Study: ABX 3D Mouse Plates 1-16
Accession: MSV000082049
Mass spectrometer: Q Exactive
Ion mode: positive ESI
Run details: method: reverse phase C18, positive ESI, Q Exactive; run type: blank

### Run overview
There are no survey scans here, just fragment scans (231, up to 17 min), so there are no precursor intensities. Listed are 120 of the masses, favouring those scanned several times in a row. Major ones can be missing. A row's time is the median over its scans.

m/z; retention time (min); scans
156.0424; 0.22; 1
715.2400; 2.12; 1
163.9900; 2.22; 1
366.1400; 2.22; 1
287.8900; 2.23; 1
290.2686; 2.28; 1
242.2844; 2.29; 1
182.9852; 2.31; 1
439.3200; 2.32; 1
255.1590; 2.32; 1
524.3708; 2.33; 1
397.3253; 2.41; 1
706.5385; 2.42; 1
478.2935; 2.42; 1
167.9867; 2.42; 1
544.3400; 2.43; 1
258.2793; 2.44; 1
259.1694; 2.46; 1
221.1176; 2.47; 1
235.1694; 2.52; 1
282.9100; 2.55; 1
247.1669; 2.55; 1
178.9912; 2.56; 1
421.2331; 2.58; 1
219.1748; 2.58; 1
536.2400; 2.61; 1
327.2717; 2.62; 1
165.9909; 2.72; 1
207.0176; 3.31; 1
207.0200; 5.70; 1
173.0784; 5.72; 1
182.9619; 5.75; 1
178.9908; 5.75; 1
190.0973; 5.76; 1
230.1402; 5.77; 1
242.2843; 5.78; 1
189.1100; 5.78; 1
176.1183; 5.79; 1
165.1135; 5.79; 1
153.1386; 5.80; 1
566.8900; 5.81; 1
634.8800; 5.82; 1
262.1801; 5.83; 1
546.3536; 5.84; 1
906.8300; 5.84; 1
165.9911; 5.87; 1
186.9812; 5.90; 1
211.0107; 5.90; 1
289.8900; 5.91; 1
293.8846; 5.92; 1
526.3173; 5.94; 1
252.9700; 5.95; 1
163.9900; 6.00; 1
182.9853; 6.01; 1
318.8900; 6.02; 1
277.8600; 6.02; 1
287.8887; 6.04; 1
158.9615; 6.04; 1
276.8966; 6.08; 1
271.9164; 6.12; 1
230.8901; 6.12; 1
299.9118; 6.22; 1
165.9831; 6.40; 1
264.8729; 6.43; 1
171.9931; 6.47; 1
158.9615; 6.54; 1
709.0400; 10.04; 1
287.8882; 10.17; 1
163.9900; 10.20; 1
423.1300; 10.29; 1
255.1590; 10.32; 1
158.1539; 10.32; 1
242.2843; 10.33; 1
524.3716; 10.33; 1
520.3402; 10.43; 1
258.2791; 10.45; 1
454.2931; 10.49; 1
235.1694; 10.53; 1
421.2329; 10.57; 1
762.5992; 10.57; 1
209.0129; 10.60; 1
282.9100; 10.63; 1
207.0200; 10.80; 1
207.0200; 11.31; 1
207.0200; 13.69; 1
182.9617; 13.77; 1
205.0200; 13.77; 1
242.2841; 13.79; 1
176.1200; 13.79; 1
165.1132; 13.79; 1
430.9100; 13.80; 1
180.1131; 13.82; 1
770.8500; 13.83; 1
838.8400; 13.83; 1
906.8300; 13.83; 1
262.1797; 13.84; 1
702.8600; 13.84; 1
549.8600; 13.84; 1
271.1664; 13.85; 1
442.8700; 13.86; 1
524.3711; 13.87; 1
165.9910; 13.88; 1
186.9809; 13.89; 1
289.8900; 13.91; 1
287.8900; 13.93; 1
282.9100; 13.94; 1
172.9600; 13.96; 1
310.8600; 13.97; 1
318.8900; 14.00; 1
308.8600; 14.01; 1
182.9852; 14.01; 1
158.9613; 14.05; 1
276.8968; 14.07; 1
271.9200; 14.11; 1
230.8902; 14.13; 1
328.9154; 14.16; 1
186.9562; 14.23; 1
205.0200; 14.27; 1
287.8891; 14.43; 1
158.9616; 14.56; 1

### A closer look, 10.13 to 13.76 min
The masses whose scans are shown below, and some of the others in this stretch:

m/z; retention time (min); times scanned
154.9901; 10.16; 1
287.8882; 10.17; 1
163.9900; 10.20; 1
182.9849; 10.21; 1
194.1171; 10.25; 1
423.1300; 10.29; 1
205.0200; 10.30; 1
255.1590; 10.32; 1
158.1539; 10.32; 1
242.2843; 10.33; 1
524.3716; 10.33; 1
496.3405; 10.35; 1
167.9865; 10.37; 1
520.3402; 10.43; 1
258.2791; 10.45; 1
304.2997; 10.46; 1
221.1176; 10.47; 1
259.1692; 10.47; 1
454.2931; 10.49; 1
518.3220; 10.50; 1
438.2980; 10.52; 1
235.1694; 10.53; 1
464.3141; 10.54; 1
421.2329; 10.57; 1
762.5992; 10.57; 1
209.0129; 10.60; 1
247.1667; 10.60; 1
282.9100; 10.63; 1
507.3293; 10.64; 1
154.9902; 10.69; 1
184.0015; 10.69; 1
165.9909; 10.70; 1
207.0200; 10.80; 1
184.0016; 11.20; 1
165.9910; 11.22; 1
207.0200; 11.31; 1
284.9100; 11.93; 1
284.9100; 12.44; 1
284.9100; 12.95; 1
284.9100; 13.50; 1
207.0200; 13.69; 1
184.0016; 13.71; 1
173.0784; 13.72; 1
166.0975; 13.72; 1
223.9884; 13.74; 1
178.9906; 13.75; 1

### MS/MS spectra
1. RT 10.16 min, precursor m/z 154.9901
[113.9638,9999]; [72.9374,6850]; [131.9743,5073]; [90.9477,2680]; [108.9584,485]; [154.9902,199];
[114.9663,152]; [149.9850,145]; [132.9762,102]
Reads as inorganic or metal-containing ion. (p = 0.80)

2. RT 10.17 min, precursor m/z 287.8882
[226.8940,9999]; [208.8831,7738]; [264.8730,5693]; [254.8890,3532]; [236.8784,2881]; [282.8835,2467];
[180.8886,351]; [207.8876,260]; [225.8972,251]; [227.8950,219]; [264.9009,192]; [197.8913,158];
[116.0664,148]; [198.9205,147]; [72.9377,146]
Reads as inorganic or metal-containing ion. (p = 0.80)

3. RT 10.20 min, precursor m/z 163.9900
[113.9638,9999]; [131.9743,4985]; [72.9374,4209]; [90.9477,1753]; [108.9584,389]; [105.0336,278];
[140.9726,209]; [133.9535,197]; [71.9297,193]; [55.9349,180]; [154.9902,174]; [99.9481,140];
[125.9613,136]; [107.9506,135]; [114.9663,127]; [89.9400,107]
Reads as inorganic or metal-containing ion. (p = 0.80)

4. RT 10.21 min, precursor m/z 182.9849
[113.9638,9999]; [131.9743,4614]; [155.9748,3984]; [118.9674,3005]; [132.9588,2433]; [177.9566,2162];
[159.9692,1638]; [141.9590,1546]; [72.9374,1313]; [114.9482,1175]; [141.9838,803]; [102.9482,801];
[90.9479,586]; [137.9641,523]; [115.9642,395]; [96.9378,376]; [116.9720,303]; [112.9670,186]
Reads as inorganic or metal-containing ion. (p = 0.80)

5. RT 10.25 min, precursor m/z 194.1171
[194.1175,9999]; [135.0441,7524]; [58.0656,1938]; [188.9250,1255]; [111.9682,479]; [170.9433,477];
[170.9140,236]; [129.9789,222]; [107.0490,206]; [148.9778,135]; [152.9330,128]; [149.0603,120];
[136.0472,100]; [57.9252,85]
[M]+ of C11H16NO2; a weak lead is (4-carboxyphenyl)methyl-trimethylazanium, C[N+](C)(C)Cc1ccc(C(=O)O)cc1 or something close to it. (p = 0.52).
Annotated peaks: 194.1175 precursor; 135.0441 C8H7O2+; 58.0656 C3H8N+
Candidates for C11H16NO2 [M]+, with the chance of each: (4-carboxyphenyl)methyl-trimethylazanium, C[N+](C)(C)Cc1ccc(C(=O)O)cc1: 46%; (3-carboxyphenyl)methyl-trimethylazanium, C[N+](C)(C)Cc1cccc(C(=O)O)c1: 6%; not listed: 48%

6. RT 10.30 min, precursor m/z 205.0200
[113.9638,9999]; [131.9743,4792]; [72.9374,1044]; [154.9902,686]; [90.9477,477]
Reads as inorganic or metal-containing ion. (p = 0.80)

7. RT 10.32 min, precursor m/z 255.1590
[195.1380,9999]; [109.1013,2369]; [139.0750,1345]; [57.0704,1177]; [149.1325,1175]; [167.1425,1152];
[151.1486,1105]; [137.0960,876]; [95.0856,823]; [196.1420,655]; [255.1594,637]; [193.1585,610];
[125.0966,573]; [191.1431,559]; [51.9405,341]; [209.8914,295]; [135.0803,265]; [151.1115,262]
Likely formula C14H22O4 ([M+H]+, ion C14H23O4+). (p = 0.90).
Annotated peaks: 255.1594 precursor; 195.1380 C12H19O2+; 193.1585 C13H21O+; 191.1431 C13H19O+; 167.1425 C11H19O+; 151.1486 C11H19+; 149.1325 C11H17+; 139.0750 C8H11O2+; 137.0960 C9H13O+; 125.0966 C8H13O+; 109.1013 C8H13+; 95.0856 C7H11+; 57.0704 C4H9+

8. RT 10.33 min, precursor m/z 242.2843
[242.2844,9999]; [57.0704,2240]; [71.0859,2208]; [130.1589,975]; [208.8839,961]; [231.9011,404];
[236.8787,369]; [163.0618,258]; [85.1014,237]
Ion formula C16H36N+; adduct and structure open. (p = 1.00).
Annotated peaks: 242.2844 precursor; 130.1589 C8H20N+; 85.1014 C6H13+; 71.0859 C5H11+; 57.0704 C4H9+

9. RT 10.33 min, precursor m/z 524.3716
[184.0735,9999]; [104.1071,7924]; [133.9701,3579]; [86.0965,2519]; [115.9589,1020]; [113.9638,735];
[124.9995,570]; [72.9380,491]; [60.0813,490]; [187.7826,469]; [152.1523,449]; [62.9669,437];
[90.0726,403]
[M+H]+ of LPC 18:0, C26H54NO7P (rule-based lipid annotation).
Annotated peaks: 184.0735 C5H15NO4P+; 124.9995 C2H6O4P+; 104.1071 C5H14NO+; 86.0965 C5H12N+; 60.0813 C3H10N+

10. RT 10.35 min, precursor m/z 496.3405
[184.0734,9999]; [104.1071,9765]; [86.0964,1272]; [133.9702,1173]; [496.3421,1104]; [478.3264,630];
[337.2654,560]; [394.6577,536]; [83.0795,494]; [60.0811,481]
lysophosphatidylcholine; LPC 16:0; C24H50NO7P; [M+H]+.
Annotated peaks: 496.3421 precursor; 184.0734 C5H15NO4P+; 104.1071 C5H14NO+; 86.0964 C5H12N+; 60.0811 C3H10N+

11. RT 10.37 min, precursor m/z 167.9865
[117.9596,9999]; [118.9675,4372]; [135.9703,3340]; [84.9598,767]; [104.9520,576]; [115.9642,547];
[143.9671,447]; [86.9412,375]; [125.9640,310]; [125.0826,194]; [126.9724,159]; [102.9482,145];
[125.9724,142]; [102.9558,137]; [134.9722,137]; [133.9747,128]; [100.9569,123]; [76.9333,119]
Reads as inorganic or metal-containing ion. (p = 0.80)

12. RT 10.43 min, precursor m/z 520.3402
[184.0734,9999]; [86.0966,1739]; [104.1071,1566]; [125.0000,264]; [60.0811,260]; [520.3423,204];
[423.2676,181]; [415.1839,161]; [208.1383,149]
[M+H]+ of LPC 18:2, C26H50NO7P (rule-based lipid annotation).
Annotated peaks: 520.3423 precursor; 184.0734 C5H15NO4P+; 104.1071 C5H14NO+; 86.0966 C5H12N+

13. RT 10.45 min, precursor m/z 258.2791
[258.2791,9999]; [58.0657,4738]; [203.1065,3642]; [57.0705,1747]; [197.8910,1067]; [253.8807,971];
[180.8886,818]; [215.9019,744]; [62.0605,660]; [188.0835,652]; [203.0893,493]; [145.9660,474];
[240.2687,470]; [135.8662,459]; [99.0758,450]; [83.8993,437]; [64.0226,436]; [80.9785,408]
Ion formula C16H36NO+; adduct and structure open.

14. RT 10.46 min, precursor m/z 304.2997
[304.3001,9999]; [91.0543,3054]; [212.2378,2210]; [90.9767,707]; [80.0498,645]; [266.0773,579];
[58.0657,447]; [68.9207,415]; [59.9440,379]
[M]+ of C21H38N: Benzododecinium, CCCCCCCCCCCC[N+](C)(C)Cc1ccccc1, or an isomer much like it. (p = 0.91). Likely class: Benzene and substituted derivatives.
Annotated peaks: 304.3001 precursor; 212.2378 C14H30N+; 91.0543 C7H7+; 80.0498 C5H6N+; 58.0657 C3H8N+
Candidates for C21H38N [M]+, with the chance of each: Benzododecinium, CCCCCCCCCCCC[N+](C)(C)Cc1ccccc1: 46%; not listed: 54%

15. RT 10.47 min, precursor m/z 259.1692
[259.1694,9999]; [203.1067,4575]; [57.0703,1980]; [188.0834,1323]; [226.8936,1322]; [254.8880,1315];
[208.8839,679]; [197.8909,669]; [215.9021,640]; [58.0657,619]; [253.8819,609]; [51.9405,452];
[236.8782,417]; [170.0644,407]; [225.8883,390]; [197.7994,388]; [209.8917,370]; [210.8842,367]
Best ion formula, uncertain: C17H23O2+. This scan alone may not settle the call. (p = 0.78).
Annotated peaks: 259.1694 precursor; 203.1067 C13H15O2+; 188.0834 C12H12O2+•; 57.0703 C4H9+

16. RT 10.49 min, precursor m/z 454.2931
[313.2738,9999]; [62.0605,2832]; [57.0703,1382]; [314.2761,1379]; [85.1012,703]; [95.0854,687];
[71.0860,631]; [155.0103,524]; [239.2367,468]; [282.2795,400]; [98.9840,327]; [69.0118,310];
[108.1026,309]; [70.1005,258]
Fragments are those of a lysophosphatidylethanolamine. Mass fits LPE 16:0, C21H44NO7P, as [M+H]+.
Annotated peaks: 313.2738 C19H37O3+; 282.2795 C18H36NO+; 239.2367 C16H31O+; 155.0103 C3H8O5P+; 95.0854 C7H11+; 85.1012 C6H13+; 71.0860 C5H11+; 62.0605 C2H8NO+; 57.0703 C4H9+

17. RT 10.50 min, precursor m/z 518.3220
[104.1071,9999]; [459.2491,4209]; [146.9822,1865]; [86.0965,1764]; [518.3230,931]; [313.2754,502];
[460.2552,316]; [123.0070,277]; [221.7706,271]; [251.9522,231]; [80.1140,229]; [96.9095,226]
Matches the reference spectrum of LPC 16:0: C24H50NO7P, ion [M+Na]+.
Annotated peaks: 518.3230 precursor; 459.2491 C21H41NaO7P+; 313.2754 C19H37O3+; 146.9822 C2H5NaO4P+; 104.1071 C5H14NO+; 86.0965 C5H12N+

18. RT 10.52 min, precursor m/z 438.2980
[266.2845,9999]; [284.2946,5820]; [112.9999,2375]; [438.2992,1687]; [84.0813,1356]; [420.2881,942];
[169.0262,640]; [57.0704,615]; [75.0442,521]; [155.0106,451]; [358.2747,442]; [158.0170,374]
Tentative: LPE O-16:1 (C21H44NO6P, [M+H]+).
Annotated peaks: 438.2992 precursor; 420.2881 C21H43NO5P+; 284.2946 C18H38NO+; 266.2845 C18H36N+; 155.0106 C3H8O5P+; 84.0813 C5H10N+

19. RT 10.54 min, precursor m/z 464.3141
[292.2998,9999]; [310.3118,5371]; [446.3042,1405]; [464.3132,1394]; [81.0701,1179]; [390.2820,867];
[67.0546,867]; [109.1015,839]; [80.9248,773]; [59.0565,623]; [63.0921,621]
[M+H]+ of LPE O-18:2, C23H46NO6P. (p = 0.93).
Annotated peaks: 464.3132 precursor; 446.3042 C23H45NO5P+; 310.3118 C20H40NO+; 292.2998 C20H38N+; 109.1015 C8H13+; 81.0701 C6H9+; 67.0546 C5H7+

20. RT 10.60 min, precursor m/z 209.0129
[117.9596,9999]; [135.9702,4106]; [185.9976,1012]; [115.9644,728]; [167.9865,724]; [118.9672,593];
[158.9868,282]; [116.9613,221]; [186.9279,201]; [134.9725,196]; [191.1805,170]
Reads as inorganic or metal-containing ion. (p = 0.80)

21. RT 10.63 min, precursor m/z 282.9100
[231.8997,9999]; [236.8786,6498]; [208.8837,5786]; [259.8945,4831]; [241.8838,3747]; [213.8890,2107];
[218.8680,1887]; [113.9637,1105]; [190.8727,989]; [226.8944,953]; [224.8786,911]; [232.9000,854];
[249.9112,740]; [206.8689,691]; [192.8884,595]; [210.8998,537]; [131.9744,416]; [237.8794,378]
Reads as inorganic or metal-containing ion. (p = 0.80)

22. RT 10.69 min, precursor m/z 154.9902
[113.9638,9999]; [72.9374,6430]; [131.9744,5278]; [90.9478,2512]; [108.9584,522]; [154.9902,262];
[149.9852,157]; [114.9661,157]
Reads as inorganic or metal-containing ion. (p = 0.80)

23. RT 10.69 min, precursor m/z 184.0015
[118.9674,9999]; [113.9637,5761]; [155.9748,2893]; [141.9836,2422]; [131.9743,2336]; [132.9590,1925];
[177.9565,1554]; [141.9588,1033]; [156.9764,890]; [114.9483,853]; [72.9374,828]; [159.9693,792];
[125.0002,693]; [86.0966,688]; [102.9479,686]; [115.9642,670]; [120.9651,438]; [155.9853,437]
Reads as inorganic or metal-containing ion. (p = 0.80)

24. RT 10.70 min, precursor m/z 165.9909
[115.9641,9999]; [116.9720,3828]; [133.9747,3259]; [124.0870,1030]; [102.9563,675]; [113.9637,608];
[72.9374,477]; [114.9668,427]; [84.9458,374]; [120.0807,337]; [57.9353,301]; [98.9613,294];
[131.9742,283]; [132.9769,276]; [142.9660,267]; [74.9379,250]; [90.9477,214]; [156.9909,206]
Reads as inorganic or metal-containing ion. (p = 0.80)

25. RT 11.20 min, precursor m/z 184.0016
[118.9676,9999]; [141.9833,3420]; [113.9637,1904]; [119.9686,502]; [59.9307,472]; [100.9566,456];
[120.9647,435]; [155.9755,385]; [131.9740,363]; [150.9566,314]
Reads as inorganic or metal-containing ion. (p = 0.80)

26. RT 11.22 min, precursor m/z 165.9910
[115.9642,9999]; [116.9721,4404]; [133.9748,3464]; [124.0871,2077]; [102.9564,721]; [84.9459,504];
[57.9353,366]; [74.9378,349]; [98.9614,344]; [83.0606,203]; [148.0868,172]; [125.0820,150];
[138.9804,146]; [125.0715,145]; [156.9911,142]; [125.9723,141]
Reads as inorganic or metal-containing ion. (p = 0.80)

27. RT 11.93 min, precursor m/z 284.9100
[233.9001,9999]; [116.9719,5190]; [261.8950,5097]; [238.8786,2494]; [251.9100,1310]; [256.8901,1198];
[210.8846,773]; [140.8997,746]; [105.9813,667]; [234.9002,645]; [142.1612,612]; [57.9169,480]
Reads as inorganic or metal-containing ion. (p = 0.80)

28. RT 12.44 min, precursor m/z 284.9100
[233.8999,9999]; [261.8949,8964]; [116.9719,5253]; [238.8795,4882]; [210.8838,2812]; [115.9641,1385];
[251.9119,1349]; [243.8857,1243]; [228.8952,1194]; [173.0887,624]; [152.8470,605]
Reads as inorganic or metal-containing ion. (p = 0.80)

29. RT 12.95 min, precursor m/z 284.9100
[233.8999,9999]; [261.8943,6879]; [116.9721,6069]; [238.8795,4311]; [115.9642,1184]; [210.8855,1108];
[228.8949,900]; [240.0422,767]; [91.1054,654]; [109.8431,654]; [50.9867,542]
Reads as inorganic or metal-containing ion. (p = 0.80)

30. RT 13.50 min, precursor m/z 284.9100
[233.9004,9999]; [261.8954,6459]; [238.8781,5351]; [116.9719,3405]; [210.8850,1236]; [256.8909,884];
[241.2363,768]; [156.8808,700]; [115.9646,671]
Reads as inorganic or metal-containing ion. (p = 0.80)

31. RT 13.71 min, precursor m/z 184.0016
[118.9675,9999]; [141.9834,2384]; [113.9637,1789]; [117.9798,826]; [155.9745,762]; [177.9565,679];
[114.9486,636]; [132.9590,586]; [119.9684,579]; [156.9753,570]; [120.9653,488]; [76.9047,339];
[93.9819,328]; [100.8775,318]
Reads as inorganic or metal-containing ion. (p = 0.80)

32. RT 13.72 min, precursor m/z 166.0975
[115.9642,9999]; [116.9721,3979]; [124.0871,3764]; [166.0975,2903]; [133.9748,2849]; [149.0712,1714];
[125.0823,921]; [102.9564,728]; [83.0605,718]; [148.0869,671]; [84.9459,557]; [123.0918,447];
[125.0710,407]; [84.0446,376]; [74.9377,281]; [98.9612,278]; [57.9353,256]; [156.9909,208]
Best ion formula, uncertain: C8H12N3O+. This scan alone may not settle the call. Some main peaks are unassigned, so the spectrum may be mixed.

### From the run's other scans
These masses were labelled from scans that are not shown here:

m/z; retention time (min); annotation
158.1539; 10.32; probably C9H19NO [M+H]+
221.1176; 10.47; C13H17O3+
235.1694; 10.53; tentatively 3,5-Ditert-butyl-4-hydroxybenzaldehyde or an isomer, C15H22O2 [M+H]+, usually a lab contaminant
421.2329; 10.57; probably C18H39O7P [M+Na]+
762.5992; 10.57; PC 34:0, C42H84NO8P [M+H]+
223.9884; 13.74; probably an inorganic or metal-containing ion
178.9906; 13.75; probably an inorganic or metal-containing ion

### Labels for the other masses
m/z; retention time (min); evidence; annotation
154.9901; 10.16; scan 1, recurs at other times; probably an inorganic or metal-containing ion (perhaps background, or a peak's tail)
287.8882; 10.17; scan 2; probably an inorganic or metal-containing ion
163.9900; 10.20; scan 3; probably an inorganic or metal-containing ion
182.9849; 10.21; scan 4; probably an inorganic or metal-containing ion
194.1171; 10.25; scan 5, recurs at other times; tentatively (4-carboxyphenyl)methyl-trimethylazanium or an isomer, C11H16NO2 [M]+, usually a lab contaminant (perhaps background, or a peak's tail)
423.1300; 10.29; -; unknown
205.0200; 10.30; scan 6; probably an inorganic or metal-containing ion
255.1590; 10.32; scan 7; probably C14H22O4 [M+H]+
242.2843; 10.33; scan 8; C16H36N+
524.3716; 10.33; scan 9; LPC 18:0, C26H54NO7P [M+H]+
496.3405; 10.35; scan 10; LPC 16:0, C24H50NO7P [M+H]+
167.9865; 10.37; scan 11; probably an inorganic or metal-containing ion
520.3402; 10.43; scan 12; LPC 18:2, C26H50NO7P [M+H]+
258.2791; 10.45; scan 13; probably C16H36NO+
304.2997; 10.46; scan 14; Benzododecinium or an isomer, C21H38N [M]+, usually a lab contaminant
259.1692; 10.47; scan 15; tentatively C17H23O2+
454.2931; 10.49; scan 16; LPE 16:0, C21H44NO7P [M+H]+
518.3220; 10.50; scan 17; putatively LPC 16:0, C24H50NO7P [M+Na]+
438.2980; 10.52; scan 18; tentatively LPE O-16:1 or an isomer, C21H44NO6P [M+H]+
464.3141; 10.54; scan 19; LPE O-18:2, C23H46NO6P [M+H]+
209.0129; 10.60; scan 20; probably an inorganic or metal-containing ion
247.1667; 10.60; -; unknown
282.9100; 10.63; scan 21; probably an inorganic or metal-containing ion
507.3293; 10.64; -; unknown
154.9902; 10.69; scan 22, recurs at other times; probably an inorganic or metal-containing ion (perhaps background, or a peak's tail)
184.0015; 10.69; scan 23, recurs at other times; probably an inorganic or metal-containing ion (perhaps background, or a peak's tail)
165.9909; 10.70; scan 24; probably an inorganic or metal-containing ion
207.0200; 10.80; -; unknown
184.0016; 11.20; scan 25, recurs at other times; probably an inorganic or metal-containing ion (perhaps background, or a peak's tail)
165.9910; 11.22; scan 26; probably an inorganic or metal-containing ion
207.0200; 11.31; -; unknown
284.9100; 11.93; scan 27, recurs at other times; probably an inorganic or metal-containing ion (perhaps background, or a peak's tail)
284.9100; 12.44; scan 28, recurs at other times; probably an inorganic or metal-containing ion (perhaps background, or a peak's tail)
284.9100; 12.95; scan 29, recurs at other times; probably an inorganic or metal-containing ion (perhaps background, or a peak's tail)
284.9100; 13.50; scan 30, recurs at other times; probably an inorganic or metal-containing ion (perhaps background, or a peak's tail)
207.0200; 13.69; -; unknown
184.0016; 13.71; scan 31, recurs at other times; probably an inorganic or metal-containing ion (perhaps background, or a peak's tail)
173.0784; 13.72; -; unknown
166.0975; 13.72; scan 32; tentatively C8H12N3O+ (the spectrum may be mixed)